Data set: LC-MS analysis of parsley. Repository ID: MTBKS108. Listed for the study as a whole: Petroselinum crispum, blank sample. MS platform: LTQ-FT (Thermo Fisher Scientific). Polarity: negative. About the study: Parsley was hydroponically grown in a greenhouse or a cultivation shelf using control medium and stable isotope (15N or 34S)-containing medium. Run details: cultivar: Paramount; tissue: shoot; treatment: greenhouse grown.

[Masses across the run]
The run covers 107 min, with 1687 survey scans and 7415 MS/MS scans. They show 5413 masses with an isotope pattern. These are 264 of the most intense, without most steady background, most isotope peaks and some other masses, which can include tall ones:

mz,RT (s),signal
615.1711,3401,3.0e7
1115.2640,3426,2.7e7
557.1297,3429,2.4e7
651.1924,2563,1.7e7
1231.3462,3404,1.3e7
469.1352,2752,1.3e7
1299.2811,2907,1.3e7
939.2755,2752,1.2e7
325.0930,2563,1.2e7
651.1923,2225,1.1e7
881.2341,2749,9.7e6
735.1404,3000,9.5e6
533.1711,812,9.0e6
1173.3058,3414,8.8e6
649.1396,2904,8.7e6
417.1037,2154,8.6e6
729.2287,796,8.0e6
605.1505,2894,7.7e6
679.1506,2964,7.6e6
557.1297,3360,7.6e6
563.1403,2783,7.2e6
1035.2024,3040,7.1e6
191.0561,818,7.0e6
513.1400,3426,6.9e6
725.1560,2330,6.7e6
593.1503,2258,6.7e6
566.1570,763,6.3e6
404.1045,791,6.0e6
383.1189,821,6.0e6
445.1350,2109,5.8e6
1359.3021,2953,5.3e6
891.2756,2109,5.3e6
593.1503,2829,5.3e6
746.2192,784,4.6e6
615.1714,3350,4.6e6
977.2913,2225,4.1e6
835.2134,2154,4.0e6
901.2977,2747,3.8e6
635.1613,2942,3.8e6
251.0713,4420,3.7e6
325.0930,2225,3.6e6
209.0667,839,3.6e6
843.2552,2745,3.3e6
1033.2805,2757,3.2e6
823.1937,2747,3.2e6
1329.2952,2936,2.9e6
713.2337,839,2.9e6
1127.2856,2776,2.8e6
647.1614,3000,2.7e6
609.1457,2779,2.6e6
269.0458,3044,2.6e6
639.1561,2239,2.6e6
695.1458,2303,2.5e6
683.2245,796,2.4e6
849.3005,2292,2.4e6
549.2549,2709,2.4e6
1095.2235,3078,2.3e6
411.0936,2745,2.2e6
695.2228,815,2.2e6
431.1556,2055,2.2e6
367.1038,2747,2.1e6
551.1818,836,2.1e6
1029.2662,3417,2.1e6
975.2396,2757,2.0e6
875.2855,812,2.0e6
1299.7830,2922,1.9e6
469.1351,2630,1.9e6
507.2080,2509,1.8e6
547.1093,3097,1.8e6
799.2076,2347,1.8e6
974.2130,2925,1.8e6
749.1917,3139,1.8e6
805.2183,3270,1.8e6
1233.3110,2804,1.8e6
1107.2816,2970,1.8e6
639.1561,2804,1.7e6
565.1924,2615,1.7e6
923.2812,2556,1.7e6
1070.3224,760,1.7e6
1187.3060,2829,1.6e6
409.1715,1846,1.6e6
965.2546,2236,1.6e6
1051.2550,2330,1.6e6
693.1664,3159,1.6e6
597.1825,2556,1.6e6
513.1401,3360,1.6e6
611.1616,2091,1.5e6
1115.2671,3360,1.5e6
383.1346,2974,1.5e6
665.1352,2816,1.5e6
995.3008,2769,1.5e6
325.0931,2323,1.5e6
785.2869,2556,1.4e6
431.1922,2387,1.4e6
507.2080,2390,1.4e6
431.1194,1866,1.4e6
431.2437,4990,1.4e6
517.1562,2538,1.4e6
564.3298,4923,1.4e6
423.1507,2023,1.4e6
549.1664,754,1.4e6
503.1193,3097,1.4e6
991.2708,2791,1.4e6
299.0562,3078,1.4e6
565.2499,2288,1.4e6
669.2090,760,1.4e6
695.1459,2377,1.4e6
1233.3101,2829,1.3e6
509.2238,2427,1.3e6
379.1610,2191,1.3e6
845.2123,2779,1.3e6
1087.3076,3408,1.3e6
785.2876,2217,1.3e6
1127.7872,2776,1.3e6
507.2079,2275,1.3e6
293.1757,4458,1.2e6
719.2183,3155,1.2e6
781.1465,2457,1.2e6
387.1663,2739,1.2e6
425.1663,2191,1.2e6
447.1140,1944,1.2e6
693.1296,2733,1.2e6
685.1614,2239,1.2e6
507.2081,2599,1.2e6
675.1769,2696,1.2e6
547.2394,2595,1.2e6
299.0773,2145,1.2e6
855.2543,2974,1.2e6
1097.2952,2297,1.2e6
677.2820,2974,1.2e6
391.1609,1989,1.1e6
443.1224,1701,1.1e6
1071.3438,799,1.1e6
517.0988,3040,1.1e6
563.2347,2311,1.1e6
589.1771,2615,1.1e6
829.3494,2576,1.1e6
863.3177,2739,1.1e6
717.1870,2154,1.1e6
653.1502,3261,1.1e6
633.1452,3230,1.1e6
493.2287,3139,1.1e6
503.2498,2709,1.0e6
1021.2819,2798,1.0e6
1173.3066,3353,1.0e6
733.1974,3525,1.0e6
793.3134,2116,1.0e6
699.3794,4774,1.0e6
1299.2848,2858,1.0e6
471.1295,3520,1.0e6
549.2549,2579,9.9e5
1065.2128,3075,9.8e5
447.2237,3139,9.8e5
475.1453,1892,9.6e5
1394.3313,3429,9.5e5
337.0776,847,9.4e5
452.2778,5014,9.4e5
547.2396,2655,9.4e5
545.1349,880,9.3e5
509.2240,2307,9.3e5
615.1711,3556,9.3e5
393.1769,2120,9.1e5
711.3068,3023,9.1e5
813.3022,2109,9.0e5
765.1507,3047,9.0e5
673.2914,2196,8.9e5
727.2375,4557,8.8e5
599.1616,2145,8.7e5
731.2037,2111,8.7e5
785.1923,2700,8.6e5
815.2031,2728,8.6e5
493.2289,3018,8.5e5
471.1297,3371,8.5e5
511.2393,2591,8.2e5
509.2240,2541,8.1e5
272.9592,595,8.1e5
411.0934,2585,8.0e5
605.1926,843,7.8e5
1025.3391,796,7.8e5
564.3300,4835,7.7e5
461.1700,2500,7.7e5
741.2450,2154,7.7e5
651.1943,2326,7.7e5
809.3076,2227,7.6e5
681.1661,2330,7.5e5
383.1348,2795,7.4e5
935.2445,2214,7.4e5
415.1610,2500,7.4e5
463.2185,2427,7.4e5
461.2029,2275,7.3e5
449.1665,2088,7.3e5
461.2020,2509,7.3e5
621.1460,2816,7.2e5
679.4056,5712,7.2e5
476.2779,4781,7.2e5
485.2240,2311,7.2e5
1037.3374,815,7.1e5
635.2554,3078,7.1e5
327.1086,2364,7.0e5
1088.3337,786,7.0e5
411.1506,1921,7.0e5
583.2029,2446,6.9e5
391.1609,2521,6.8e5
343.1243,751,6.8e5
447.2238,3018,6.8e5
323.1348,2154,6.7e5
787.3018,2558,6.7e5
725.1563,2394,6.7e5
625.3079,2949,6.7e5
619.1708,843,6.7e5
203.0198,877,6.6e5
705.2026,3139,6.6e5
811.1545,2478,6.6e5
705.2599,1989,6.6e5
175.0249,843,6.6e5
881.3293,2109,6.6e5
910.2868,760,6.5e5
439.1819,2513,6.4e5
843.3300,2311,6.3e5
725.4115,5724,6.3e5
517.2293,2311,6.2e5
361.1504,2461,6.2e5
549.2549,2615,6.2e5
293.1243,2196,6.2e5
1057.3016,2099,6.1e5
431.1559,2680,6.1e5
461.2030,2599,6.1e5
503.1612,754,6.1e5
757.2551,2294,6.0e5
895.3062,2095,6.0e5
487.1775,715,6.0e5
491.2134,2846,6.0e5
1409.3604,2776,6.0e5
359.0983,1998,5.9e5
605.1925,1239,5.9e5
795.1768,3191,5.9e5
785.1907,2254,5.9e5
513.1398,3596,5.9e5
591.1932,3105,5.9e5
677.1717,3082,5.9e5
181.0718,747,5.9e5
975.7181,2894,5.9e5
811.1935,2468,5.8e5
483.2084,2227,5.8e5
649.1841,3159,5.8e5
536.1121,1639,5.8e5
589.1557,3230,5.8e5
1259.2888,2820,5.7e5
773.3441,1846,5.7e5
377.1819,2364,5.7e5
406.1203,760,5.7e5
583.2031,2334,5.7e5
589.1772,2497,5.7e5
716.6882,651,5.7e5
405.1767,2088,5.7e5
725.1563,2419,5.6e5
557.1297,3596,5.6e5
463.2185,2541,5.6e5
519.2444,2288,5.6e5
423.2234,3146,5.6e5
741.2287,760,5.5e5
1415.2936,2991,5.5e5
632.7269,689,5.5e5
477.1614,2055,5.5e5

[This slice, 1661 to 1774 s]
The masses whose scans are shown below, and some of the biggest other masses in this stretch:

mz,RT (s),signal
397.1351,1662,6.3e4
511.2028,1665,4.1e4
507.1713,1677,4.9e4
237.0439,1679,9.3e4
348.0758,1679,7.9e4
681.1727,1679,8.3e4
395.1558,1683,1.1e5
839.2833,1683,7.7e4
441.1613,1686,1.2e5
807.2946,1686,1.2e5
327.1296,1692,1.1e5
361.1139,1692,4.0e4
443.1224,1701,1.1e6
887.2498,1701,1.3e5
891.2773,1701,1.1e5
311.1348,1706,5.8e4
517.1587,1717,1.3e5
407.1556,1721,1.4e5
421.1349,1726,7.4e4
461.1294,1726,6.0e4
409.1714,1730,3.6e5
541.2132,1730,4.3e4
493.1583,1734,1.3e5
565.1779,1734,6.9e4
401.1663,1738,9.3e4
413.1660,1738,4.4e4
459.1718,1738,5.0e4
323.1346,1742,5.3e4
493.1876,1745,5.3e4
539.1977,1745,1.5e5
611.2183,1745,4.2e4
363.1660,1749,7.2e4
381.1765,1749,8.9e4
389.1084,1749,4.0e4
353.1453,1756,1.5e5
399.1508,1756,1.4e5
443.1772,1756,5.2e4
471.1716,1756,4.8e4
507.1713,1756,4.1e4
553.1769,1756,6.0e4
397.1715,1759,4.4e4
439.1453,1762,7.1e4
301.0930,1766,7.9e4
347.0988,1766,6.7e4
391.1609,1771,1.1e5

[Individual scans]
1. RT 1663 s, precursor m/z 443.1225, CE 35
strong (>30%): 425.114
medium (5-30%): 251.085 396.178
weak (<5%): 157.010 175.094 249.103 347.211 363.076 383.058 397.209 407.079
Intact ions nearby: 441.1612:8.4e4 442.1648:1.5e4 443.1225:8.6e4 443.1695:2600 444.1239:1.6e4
Formula candidates: C18H24N2O9P-, score 0.18.

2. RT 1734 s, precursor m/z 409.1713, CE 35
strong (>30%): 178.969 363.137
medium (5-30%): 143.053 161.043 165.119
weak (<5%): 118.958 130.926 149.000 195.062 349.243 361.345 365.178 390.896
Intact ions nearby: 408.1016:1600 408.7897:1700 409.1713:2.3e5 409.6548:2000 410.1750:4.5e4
Tentative composition C17H29O11-. A better scan would help confirm this. Some main peaks are unassigned, so the spectrum may be mixed.

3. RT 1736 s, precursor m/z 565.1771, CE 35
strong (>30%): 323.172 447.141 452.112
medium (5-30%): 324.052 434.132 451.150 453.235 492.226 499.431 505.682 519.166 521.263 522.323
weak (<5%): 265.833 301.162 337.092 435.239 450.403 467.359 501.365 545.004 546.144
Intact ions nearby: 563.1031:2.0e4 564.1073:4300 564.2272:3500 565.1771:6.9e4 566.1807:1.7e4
Tentative composition C23H33O16-. A better scan would help confirm this. Some main peaks are unassigned, so the spectrum may be mixed.

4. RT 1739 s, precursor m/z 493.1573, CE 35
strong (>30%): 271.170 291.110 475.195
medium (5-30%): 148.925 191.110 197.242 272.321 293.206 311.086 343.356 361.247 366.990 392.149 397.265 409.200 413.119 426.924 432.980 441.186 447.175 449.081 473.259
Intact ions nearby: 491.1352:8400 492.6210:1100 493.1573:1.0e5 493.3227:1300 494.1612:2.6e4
Tentative composition C20H29O14-. A better scan would help confirm this. Some main peaks are unassigned, so the spectrum may be mixed.

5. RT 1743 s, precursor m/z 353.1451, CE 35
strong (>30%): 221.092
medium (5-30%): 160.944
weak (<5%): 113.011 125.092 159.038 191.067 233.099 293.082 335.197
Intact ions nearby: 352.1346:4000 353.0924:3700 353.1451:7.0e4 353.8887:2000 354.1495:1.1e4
Tentative composition C14H25O10-. A better scan would help confirm this. Some main peaks are unassigned, so the spectrum may be mixed.

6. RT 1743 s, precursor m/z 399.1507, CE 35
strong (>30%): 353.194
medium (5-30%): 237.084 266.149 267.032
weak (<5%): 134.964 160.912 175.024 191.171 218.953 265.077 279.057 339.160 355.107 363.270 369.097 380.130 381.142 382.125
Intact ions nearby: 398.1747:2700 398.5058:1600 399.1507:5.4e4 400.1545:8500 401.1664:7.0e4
Tentative composition C15H27O12-. Another ion of the same compound would help confirm this. Some main peaks are unassigned, so the spectrum may be mixed.

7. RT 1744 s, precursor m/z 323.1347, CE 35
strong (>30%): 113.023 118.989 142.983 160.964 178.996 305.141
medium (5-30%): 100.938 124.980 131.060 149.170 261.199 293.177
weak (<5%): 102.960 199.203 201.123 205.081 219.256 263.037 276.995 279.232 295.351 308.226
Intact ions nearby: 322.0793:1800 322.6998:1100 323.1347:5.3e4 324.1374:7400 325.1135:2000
Tentative composition C13H23O9-. A better scan would help confirm this. Some main peaks are unassigned, so the spectrum may be mixed.

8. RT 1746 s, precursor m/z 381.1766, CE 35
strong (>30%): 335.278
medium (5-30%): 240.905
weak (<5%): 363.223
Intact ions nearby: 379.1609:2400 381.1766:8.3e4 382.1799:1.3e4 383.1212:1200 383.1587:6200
Tentative composition C16H29O10-. A better scan would help confirm this. Some main peaks are unassigned, so the spectrum may be mixed.

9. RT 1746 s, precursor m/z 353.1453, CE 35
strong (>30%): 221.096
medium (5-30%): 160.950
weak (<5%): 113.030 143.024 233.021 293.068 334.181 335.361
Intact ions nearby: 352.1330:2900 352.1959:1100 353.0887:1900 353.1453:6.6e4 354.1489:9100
Tentative composition C14H25O10-. A better scan would help confirm this. Some main peaks are unassigned, so the spectrum may be mixed.

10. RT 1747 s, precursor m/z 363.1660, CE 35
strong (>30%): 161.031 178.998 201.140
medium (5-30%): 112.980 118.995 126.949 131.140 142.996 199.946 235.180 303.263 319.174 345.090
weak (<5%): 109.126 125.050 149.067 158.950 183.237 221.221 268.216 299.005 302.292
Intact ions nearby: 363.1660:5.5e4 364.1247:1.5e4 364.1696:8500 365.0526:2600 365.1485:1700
Tentative composition C16H27O9-. Another ion of the same compound would help confirm this. Some main peaks are unassigned, so the spectrum may be mixed.

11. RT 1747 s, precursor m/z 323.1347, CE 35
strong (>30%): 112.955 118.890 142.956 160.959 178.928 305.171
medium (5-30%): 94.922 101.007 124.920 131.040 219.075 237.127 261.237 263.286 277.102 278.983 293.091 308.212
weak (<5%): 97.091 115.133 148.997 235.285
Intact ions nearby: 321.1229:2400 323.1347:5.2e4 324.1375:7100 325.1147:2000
Tentative composition C13H23O9-. A better scan would help confirm this. Some main peaks are unassigned, so the spectrum may be mixed.

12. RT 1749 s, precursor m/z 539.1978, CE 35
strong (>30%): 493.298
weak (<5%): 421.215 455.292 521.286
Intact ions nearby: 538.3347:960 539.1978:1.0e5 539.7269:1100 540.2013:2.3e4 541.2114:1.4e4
Tentative composition C22H35O15-. A better scan would help confirm this. Some main peaks are unassigned, so the spectrum may be mixed.

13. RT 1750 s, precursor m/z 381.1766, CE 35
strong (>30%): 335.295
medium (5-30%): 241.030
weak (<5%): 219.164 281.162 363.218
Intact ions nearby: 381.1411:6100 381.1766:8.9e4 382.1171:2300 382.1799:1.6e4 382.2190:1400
Tentative composition C16H29O10-. A better scan would help confirm this. Some main peaks are unassigned, so the spectrum may be mixed.

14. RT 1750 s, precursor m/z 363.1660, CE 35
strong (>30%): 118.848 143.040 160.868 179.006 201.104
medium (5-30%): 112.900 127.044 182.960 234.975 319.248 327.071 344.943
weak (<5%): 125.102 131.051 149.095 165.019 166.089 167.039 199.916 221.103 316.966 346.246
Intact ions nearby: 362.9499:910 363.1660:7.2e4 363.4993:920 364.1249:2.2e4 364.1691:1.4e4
Tentative composition C16H27O9-. Another ion of the same compound would help confirm this. Some main peaks are unassigned, so the spectrum may be mixed.

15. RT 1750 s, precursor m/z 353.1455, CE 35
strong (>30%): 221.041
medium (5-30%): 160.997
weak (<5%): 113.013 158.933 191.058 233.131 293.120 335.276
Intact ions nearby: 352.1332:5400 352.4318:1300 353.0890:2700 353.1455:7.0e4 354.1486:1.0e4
Tentative composition C14H25O10-. A better scan would help confirm this. Some main peaks are unassigned, so the spectrum may be mixed.

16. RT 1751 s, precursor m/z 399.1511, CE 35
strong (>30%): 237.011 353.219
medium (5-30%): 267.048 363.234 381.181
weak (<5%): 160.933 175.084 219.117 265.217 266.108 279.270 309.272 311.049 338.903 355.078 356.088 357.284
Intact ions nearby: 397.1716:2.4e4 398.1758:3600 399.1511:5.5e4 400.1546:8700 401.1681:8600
Tentative composition C15H27O12-. Another ion of the same compound would help confirm this. Some main peaks are unassigned, so the spectrum may be mixed.

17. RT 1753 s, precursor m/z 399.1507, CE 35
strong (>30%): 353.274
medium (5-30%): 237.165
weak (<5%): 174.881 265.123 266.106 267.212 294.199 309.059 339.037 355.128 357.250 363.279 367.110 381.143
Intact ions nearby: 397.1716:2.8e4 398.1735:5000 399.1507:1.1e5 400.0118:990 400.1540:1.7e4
Tentative composition C15H27O12-. Another ion of the same compound would help confirm this. Some main peaks are unassigned, so the spectrum may be mixed.

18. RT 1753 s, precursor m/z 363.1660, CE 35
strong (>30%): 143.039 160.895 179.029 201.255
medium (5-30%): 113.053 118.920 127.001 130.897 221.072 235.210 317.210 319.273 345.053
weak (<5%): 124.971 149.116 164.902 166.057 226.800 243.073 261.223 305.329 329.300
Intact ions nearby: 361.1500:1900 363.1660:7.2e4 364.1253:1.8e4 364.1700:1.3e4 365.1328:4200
Tentative composition C16H27O9-. Another ion of the same compound would help confirm this. Some main peaks are unassigned, so the spectrum may be mixed.

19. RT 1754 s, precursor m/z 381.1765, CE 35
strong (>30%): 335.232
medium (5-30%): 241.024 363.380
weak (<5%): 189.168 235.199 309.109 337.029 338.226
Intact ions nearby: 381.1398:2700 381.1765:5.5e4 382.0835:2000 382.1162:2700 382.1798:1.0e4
Tentative composition C16H29O10-. A better scan would help confirm this. Some main peaks are unassigned, so the spectrum may be mixed.

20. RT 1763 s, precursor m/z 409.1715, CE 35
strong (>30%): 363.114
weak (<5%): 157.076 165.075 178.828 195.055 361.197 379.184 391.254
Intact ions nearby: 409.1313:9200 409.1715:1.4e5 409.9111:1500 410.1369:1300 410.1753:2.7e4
The ion is C17H29O11-. A better scan would help confirm this. Some main peaks are unassigned, so the spectrum may be mixed.

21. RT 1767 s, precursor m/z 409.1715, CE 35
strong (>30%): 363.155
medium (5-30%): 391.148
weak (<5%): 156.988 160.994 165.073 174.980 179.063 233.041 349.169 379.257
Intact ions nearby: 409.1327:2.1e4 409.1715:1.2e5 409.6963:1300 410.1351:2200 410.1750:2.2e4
The ion is C17H29O11-. A better scan would help confirm this. Some main peaks are unassigned, so the spectrum may be mixed.

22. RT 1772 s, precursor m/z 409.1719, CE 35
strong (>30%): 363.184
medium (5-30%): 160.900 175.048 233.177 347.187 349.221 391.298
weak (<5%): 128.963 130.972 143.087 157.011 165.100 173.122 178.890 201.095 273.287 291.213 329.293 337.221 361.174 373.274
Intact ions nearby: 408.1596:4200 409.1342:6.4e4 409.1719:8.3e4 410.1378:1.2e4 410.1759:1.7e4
Tentative composition C17H29O11-. A better scan would help confirm this. Some main peaks are unassigned, so the spectrum may be mixed.

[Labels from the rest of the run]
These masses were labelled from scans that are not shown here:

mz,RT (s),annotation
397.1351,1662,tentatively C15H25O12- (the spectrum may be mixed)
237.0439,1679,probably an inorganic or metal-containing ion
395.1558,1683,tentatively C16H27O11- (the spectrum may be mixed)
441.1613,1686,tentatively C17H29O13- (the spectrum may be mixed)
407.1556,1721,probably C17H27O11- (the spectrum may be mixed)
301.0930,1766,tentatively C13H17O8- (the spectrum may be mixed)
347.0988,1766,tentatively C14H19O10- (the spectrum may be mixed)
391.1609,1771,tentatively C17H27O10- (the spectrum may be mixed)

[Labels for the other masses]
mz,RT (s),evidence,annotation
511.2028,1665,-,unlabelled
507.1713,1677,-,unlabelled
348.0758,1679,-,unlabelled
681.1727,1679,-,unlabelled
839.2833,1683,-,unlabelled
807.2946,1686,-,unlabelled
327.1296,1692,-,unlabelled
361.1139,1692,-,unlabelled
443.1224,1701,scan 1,unlabelled
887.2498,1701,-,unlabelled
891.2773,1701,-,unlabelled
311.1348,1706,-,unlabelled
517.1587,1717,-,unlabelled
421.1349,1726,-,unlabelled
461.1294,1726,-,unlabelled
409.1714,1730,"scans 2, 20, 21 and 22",tentatively C17H29O11- (the spectrum may be mixed)
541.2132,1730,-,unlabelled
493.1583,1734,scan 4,tentatively C20H29O14- (the spectrum may be mixed)
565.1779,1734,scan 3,tentatively C23H33O16- (the spectrum may be mixed)
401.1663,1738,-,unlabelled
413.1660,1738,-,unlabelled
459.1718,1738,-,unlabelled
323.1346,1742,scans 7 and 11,tentatively C13H23O9- (the spectrum may be mixed)
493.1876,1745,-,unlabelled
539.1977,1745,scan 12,tentatively C22H35O15- (the spectrum may be mixed)
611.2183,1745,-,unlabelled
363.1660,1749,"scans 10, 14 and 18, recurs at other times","tentatively C16H27O9- (the spectrum may be mixed) (perhaps background, or a peak's tail)"
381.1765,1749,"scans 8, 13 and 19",tentatively C16H29O10- (the spectrum may be mixed)
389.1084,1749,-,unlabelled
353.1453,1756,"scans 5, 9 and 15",tentatively C14H25O10- (the spectrum may be mixed)
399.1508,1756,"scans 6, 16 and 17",tentatively C15H27O12- (the spectrum may be mixed)
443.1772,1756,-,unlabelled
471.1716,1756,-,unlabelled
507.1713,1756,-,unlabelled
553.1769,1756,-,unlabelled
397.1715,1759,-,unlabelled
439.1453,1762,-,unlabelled